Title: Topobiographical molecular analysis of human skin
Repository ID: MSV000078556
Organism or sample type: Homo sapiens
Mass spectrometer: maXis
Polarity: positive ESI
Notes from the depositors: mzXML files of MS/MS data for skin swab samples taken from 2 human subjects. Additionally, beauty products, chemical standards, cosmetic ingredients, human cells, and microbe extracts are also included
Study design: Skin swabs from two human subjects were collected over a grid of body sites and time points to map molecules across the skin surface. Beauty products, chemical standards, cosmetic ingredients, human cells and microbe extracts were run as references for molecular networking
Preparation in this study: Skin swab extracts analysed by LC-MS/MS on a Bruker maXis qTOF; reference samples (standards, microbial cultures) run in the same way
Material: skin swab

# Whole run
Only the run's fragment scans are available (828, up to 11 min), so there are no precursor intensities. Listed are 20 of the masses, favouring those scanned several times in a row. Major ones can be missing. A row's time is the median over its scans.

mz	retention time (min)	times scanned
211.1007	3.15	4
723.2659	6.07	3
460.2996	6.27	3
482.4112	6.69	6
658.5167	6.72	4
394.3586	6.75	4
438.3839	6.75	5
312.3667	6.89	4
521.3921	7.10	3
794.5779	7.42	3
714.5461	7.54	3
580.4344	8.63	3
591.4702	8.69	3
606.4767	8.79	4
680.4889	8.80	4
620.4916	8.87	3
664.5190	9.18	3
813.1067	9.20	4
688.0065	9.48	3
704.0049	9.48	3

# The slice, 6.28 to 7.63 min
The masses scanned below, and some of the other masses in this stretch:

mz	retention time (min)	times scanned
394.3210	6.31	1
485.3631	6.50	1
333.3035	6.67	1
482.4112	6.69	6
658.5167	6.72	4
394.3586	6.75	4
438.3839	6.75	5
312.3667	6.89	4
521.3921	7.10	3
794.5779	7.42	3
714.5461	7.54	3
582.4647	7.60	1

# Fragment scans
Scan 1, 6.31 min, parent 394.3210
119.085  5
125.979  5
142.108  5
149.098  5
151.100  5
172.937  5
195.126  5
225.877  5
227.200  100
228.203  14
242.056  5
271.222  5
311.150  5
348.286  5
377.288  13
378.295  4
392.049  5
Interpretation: Ion formula C20H44NO6+; adduct and structure open. Much of the strong signal is not assigned to this ion.

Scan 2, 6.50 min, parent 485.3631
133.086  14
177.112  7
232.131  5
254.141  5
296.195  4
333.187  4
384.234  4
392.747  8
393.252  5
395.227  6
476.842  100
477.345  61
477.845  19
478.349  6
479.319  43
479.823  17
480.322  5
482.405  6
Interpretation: Tentative composition C31H49O4+. The call may need more than this one scan. Much of the strong signal is not assigned to this ion.

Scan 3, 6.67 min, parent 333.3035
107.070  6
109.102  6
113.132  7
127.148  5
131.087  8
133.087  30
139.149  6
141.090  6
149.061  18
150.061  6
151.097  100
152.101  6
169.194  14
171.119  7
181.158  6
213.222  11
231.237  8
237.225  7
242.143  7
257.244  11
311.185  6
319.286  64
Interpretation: Tentatively 2-[2-(2-tridecoxyethoxy)ethoxy]ethanol, CCCCCCCCCCCCCOCCOCCOCCO or a related isomer (C19H40O4, [M+H]+). (p = 0.56).
Peaks: 319.286 = C18H39O4+ loss of CH2; 257.244 = C16H33O2+ loss of C3H8O2; 213.222 = C14H29O+; 181.158 = C12H21O+; 169.194 = C12H25+; 151.097 = C6H15O4+; 141.090 = C8H13O2+; 139.149 = C10H19+; 127.148 = C9H19+; 113.132 = C8H17+; 109.102 = C8H13+; 107.070 = C4H11O3+

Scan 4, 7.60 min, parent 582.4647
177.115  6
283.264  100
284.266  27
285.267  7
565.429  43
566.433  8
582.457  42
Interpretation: Likely CCCCCCCCCCCCCCCC(=O)OCCOCCOCCOCCOCCOCCOCCO or a close isomer (C30H60O9, [M+NH4]+). (p = 0.71).
Peaks: 582.457 = precursor; 565.429 = C30H61O9+ loss of NH3; 283.264 = C18H35O2+

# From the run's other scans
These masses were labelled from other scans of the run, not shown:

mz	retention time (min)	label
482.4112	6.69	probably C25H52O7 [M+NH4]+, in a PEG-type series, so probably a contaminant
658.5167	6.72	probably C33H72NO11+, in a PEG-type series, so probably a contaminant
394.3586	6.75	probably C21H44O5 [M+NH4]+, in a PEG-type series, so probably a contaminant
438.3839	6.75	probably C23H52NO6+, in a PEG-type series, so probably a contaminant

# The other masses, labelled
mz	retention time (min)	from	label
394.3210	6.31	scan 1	probably C20H44NO6+ (the spectrum may be mixed)
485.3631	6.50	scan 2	tentatively C31H49O4+ (the spectrum may be mixed), in a PEG-type series, so probably a contaminant
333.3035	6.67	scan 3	tentatively 2-[2-(2-tridecoxyethoxy)ethoxy]ethanol or an isomer, C19H40O4 [M+H]+, usually a lab contaminant
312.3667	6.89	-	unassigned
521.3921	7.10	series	likely a PEG-type polymer or detergent, in a series 44.026 Da apart in neutral mass
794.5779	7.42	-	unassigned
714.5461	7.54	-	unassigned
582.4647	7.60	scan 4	likely CCCCCCCCCCCCCCCC(=O)OCCOCCOCCOCCOCCOCCOCCO or an isomer, C30H60O9 [M+NH4]+, usually a lab contaminant